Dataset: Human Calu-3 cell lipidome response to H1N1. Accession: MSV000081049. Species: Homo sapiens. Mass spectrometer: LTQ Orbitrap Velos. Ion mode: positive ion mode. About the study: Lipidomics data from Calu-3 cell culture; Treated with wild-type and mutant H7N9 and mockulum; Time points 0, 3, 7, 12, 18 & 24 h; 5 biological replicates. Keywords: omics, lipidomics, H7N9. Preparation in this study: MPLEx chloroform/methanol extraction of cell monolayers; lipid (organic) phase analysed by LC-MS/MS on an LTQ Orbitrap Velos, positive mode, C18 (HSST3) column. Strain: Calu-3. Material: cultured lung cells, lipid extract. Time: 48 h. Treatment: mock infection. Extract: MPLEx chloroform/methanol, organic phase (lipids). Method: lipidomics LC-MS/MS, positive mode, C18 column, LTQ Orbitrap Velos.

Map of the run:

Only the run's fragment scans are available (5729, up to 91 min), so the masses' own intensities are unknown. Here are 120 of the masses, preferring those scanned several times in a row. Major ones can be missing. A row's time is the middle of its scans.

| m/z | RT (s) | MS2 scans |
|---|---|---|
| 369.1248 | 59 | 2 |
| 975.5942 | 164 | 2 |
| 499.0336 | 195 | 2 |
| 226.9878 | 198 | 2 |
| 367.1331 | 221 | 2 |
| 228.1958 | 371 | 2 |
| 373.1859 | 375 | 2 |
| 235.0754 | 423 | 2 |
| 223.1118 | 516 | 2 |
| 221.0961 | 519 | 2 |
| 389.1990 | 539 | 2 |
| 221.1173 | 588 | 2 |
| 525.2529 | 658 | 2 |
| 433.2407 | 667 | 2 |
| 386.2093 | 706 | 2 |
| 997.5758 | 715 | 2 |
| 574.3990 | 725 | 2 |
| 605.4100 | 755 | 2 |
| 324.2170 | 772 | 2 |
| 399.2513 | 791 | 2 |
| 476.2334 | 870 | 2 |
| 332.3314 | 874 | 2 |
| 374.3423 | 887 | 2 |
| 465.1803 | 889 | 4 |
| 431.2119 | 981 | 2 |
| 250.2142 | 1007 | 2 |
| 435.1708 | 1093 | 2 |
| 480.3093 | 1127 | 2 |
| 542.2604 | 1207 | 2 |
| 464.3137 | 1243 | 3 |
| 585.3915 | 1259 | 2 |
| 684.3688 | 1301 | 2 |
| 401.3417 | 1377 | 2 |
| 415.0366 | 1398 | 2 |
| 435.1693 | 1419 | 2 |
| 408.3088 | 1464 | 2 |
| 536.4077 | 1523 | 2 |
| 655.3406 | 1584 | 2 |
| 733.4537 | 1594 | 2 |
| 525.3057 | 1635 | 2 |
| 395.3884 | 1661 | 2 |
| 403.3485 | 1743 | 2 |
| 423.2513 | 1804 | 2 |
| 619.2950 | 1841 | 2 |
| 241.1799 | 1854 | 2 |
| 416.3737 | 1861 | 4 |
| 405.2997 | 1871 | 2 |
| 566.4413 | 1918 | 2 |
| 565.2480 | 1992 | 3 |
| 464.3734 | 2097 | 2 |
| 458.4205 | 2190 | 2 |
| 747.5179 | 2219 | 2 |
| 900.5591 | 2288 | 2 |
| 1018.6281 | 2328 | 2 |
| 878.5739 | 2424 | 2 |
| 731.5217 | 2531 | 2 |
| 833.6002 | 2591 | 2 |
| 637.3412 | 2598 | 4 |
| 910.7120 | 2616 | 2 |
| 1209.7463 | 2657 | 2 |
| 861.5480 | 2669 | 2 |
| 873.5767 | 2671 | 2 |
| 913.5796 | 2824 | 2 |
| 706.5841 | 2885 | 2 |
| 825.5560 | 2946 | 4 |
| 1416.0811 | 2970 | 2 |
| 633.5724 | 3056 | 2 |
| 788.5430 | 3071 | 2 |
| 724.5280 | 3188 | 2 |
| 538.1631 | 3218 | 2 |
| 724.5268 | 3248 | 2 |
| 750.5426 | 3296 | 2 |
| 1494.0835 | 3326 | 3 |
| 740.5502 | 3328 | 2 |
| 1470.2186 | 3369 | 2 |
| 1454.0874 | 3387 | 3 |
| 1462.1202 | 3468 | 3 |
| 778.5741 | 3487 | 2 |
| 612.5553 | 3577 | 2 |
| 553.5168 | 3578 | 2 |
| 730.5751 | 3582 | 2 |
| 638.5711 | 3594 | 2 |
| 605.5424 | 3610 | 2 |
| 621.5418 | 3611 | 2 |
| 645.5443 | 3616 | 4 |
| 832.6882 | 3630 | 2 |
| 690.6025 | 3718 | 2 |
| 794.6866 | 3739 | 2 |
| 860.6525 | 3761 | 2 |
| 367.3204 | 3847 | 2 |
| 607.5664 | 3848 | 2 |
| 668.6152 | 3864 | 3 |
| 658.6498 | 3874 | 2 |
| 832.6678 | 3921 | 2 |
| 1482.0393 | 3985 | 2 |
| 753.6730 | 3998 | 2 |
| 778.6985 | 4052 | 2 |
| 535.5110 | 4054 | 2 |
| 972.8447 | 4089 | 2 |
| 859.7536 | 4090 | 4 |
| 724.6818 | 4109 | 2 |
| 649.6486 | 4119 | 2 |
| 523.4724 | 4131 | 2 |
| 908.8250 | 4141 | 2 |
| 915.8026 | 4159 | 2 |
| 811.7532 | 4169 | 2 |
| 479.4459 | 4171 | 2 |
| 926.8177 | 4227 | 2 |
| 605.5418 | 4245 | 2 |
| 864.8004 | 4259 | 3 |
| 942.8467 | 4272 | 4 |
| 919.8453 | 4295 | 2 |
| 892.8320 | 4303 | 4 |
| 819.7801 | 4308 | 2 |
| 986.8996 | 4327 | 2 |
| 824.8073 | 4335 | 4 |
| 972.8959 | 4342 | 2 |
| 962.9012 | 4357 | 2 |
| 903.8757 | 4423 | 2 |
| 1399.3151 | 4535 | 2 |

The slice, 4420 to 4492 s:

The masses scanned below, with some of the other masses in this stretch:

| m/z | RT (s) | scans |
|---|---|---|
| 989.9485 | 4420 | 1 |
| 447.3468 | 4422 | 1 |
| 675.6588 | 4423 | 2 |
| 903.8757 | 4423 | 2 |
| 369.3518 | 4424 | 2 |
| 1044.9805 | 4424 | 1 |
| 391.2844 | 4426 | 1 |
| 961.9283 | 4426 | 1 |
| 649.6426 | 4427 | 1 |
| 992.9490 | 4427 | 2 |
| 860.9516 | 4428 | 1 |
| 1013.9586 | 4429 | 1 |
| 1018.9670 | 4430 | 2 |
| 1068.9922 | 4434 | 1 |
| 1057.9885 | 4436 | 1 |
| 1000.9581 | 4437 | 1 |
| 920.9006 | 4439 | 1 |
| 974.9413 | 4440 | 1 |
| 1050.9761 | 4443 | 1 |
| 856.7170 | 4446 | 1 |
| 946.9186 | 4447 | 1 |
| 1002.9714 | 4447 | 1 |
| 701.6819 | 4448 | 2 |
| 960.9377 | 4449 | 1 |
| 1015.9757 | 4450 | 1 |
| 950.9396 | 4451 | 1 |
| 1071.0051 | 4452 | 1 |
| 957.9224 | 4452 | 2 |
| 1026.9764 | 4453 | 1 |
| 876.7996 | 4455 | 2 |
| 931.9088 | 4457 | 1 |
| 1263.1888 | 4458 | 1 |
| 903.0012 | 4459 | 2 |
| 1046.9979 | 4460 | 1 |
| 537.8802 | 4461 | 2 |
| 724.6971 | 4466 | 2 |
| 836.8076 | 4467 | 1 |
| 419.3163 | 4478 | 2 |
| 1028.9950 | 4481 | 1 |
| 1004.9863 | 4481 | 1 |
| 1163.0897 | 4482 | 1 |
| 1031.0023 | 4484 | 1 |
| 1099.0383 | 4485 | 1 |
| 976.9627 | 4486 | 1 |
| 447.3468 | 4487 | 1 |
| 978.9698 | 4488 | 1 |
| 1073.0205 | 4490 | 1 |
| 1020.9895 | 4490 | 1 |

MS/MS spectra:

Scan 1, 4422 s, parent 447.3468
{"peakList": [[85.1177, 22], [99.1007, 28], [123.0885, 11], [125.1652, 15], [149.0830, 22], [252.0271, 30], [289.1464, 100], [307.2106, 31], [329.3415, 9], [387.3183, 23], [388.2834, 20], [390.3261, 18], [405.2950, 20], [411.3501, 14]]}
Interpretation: Ion formula probably C28H47O4+. A better scan would help confirm this.

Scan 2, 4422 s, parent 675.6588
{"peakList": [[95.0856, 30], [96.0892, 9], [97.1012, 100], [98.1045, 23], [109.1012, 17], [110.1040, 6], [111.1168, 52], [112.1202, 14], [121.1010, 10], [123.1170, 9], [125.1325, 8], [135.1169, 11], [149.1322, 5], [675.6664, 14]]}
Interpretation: Small ions: 135.1169 C10H15+, 125.1325 C9H17+, 123.1170 C9H15+, 121.1010 C9H13+, 111.1168 C8H15+, 109.1012 C8H13+, 97.1012 C7H13+, 95.0856 C7H11+.

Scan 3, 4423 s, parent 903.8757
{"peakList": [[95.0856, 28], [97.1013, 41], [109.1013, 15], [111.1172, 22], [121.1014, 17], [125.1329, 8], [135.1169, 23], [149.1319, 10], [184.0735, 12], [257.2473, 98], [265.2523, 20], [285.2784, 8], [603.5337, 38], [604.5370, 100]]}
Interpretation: Ion formula probably C59H115O5+.
Peak formulas, by exact mass: m/z 95.0856 C7H11+ | m/z 97.1013 C7H13+ | m/z 109.1013 C8H13+ | m/z 111.1172 C8H15+ | m/z 121.1014 C9H13+ | m/z 125.1329 C9H17+ | m/z 135.1169 C10H15+ | m/z 149.1319 C11H17+ | m/z 257.2473 C16H33O2+ | m/z 265.2523 C18H33O+ | m/z 285.2784 C18H37O2+

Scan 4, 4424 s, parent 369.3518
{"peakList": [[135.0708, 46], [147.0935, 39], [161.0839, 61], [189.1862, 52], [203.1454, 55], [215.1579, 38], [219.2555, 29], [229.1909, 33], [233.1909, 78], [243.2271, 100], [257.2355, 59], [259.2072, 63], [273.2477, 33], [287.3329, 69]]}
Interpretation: The ion is C27H45+. A better scan would help confirm this. Much of the strong signal is not assigned to this ion.

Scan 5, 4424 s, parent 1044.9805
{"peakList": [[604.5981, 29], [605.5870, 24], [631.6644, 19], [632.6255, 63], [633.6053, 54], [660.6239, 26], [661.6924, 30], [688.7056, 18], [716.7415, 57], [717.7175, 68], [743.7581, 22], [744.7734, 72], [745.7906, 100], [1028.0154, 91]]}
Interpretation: The ion is C67H128NO6+. The selected precursor is its M+2 isotope peak.

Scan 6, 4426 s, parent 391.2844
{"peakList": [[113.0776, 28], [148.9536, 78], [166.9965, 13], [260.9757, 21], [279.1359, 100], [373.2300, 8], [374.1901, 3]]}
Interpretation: Ion formula probably C24H39O4+. A better scan would help confirm this. Much of the strong signal is not assigned to this ion.

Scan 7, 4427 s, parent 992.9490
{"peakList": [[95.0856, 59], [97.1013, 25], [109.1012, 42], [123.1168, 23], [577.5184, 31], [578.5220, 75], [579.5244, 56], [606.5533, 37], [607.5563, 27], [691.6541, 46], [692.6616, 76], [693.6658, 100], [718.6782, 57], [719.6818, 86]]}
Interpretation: Small ions: 123.1168 C9H15+, 109.1012 C8H13+, 97.1013 C7H13+, 95.0856 C7H11+.

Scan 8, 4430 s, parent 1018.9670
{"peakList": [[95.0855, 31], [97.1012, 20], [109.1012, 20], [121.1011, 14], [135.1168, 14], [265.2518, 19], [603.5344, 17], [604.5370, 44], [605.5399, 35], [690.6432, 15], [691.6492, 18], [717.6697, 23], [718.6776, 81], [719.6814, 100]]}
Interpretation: Ion formula probably C65H126NO6+. Likely class: Glycerolipids. The selected precursor is its M+2 isotope peak.

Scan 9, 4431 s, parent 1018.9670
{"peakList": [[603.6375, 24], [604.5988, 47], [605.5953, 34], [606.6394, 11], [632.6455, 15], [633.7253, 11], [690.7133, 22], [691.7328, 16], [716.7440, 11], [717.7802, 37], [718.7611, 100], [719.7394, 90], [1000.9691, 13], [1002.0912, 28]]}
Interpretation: Ion formula probably C65H126NO6+. The selected precursor is its M+2 isotope peak.

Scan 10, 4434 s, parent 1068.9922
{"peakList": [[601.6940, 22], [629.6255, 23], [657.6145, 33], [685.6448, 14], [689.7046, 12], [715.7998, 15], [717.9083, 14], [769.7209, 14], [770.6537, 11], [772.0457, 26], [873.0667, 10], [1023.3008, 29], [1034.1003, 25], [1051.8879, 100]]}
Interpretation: Ion formula probably C69H130NO6+. A better scan would help confirm this.

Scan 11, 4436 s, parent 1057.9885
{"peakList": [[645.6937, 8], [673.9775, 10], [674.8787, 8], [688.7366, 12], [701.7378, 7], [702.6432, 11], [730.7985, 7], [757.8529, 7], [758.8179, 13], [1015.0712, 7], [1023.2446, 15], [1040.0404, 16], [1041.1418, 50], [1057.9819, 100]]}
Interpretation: Ion formula probably C67H129N2O6+. This ion alone may not settle the call.

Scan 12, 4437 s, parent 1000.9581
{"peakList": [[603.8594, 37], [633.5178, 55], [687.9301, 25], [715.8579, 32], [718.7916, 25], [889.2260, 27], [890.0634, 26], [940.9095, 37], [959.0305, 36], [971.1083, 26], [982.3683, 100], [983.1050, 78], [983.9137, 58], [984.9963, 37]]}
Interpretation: Ion formula probably C65H126NO5+. A better scan would help confirm this.

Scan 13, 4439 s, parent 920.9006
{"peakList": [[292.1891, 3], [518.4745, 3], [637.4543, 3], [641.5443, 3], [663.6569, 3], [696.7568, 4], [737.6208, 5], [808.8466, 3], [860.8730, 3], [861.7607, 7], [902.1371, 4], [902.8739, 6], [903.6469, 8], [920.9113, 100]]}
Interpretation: Ion formula probably C59H118NO5+. A better scan would help confirm this.

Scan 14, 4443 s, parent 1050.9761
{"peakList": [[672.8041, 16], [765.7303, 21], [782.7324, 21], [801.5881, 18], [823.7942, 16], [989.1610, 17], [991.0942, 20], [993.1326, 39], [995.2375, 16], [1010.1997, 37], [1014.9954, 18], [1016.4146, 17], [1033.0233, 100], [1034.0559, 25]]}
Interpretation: Ion formula probably C69H128NO5+. This ion alone may not settle the call.

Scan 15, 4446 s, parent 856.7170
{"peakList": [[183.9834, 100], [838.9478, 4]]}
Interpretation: Ion formula probably C50H99NO7P+. A better scan would help confirm this. Much of the strong signal is not assigned to this ion.

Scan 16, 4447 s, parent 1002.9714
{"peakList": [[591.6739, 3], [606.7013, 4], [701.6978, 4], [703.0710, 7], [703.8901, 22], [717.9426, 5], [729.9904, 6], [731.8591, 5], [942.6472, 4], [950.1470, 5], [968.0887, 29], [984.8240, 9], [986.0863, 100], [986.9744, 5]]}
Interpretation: Ion formula probably C65H126NO5+. The selected precursor is its M+2 isotope peak.

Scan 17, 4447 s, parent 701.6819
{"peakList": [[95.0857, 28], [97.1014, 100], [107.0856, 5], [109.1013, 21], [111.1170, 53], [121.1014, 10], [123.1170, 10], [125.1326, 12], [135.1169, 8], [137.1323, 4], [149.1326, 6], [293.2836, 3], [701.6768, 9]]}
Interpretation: Formula candidates: C47H89O3+, score 0.86. Top candidate: [M+H]+ of C47H88O3. Assuming C47H89O3+: assigned product ions: 149.1326 C11H17+, 137.1323 C10H17+, 135.1169 C10H15+, 125.1326 C9H17+, 123.1170 C9H15+, 121.1014 C9H13+, 111.1170 C8H15+, 109.1013 C8H13+, 107.0856 C8H11+, 97.1014 C7H13+, 95.0857 C7H11+.

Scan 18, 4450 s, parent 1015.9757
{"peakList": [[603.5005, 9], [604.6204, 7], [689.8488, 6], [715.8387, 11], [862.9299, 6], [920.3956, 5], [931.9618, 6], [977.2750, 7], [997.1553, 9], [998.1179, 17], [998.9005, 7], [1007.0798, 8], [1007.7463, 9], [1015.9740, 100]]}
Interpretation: Ion formula probably C65H127N2O5+. This ion alone may not settle the call.

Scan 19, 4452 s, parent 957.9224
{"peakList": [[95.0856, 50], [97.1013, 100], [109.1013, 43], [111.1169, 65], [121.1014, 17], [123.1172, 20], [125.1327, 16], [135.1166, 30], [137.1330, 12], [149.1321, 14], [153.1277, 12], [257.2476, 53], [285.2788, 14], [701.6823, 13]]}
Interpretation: Ion formula probably C63H121O5+.
Peak formulas, by exact mass: m/z 95.0856 C7H11+ | m/z 97.1013 C7H13+ | m/z 109.1013 C8H13+ | m/z 111.1169 C8H15+ | m/z 121.1014 C9H13+ | m/z 123.1172 C9H15+ | m/z 125.1327 C9H17+ | m/z 135.1166 C10H15+ | m/z 137.1330 C10H17+ | m/z 149.1321 C11H17+ | m/z 153.1277 C10H17O+ | m/z 257.2476 C16H33O2+ | m/z 285.2788 C18H37O2+ | m/z 701.6823 C47H89O3+

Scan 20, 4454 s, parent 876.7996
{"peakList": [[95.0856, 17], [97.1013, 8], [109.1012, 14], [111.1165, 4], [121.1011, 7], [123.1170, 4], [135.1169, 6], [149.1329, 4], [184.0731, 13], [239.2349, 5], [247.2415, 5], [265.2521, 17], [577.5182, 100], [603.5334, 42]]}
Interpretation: triacylglycerol; TG 52:2; C55H102O6; [M+NH4]+.
Peak formulas, by exact mass: m/z 95.0856 C7H11+ | m/z 97.1013 C7H13+ | m/z 109.1012 C8H13+ | m/z 111.1165 C8H15+ | m/z 121.1011 C9H13+ | m/z 123.1170 C9H15+ | m/z 135.1169 C10H15+ | m/z 149.1329 C11H17+ | m/z 247.2415 C18H31+ | m/z 265.2521 C18H33O+ | m/z 577.5182 C37H69O4+ | m/z 603.5334 C39H71O4+

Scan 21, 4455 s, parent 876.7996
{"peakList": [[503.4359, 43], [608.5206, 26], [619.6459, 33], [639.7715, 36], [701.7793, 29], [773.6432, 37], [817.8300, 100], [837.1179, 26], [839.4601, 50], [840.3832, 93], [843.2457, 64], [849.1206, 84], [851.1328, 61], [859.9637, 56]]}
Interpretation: The ion is C55H106NO6+. A better scan would help confirm this.

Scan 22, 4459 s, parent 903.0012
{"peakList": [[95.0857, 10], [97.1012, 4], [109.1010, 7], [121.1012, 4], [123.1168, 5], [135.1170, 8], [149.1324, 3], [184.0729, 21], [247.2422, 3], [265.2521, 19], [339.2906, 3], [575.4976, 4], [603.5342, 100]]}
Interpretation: Small ions: 135.1170 C10H15+, 109.1010 C8H13+, 95.0857 C7H11+.

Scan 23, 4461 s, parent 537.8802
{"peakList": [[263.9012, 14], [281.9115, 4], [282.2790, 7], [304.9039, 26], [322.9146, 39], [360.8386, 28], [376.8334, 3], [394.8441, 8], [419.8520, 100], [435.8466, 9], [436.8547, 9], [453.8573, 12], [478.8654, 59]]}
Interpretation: Likely inorganic or metal-containing ion.

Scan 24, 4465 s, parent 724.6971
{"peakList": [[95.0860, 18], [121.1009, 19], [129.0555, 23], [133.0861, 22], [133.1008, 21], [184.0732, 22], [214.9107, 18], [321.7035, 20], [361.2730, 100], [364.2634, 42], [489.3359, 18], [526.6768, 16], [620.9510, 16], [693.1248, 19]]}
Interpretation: Ion formula probably C49H90NO2+. A better scan would help confirm this.

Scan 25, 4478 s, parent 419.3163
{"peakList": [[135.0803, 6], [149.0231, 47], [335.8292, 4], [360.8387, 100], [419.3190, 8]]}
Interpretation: Likely formula C26H42O4 ([M+H]+, ion C26H43O4+). Much of the strong signal is not assigned to this ion.

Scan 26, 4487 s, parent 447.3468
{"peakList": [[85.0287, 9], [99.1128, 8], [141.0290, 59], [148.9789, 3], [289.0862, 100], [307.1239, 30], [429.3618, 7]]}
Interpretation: Small ions: 141.0290 C5H5N2O3+, 85.0287 C4H5O2+.

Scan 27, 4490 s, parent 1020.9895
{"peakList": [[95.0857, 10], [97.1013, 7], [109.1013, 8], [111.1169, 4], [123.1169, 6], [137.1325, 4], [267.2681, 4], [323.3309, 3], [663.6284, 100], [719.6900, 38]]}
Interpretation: Level 3: TG 62:0 | C65H126O6 | [M+NH4]+.
Peak formulas, by exact mass: m/z 95.0857 C7H11+ | m/z 97.1013 C7H13+ | m/z 109.1013 C8H13+ | m/z 111.1169 C8H15+ | m/z 123.1169 C9H15+ | m/z 663.6284 C43H83O4+ | m/z 719.6900 C47H91O4+

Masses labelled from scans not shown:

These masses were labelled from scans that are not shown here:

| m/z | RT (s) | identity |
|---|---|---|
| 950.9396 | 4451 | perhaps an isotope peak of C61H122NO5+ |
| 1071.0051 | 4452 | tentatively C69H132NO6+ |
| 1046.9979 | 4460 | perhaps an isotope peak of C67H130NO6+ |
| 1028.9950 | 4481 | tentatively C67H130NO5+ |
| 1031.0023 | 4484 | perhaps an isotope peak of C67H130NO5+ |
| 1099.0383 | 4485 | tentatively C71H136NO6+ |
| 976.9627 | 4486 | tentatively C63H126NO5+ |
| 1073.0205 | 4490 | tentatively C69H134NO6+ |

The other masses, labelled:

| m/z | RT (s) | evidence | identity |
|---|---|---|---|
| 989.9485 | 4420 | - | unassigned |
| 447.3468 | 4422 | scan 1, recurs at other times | tentatively C28H47O4+ (perhaps background, or a peak's tail) |
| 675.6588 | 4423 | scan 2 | unassigned |
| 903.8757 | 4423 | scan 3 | tentatively C59H115O5+ |
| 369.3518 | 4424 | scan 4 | probably C27H45+ (the spectrum may be mixed) |
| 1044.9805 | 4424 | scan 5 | perhaps an isotope peak of C67H128NO6+ |
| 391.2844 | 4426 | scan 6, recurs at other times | tentatively C24H39O4+ (the spectrum may be mixed) (perhaps background, or a peak's tail) |
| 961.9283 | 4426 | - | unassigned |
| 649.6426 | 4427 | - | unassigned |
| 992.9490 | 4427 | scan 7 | unassigned |
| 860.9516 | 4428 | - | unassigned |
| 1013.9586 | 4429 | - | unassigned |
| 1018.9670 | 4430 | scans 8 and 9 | perhaps an isotope peak of C65H126NO6+ |
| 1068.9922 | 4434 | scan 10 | tentatively C69H130NO6+ |
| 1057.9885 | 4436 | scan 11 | tentatively C67H129N2O6+ |
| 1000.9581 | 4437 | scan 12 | tentatively C65H126NO5+ |
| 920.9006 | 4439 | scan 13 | tentatively C59H118NO5+ |
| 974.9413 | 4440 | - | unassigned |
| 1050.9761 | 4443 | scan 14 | tentatively C69H128NO5+ |
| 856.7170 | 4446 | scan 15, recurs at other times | tentatively C50H99NO7P+ (the spectrum may be mixed) (perhaps background, or a peak's tail) |
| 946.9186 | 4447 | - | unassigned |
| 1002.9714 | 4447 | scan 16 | perhaps an isotope peak of C65H126NO5+ |
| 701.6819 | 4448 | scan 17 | unassigned |
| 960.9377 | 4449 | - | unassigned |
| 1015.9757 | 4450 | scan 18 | tentatively C65H127N2O5+ |
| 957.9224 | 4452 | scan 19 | tentatively C63H121O5+ |
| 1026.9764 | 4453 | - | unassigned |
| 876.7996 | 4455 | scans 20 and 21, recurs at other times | TG 52:2, C55H102O6 [M+NH4]+ (perhaps background, or a peak's tail) |
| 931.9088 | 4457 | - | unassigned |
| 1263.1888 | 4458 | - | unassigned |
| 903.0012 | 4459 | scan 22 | unassigned |
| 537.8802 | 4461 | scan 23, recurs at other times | probably an inorganic or metal-containing ion (perhaps background, or a peak's tail) |
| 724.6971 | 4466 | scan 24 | tentatively C49H90NO2+ |
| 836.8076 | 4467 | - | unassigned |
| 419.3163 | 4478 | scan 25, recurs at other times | probably C26H42O4 [M+H]+ (the spectrum may be mixed) (perhaps background, or a peak's tail) |
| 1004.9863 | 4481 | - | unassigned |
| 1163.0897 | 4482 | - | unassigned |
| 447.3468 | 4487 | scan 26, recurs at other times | unassigned (perhaps background, or a peak's tail) |
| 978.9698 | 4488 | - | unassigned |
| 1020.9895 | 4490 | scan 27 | TG 62:0, C65H126O6 [M+NH4]+ |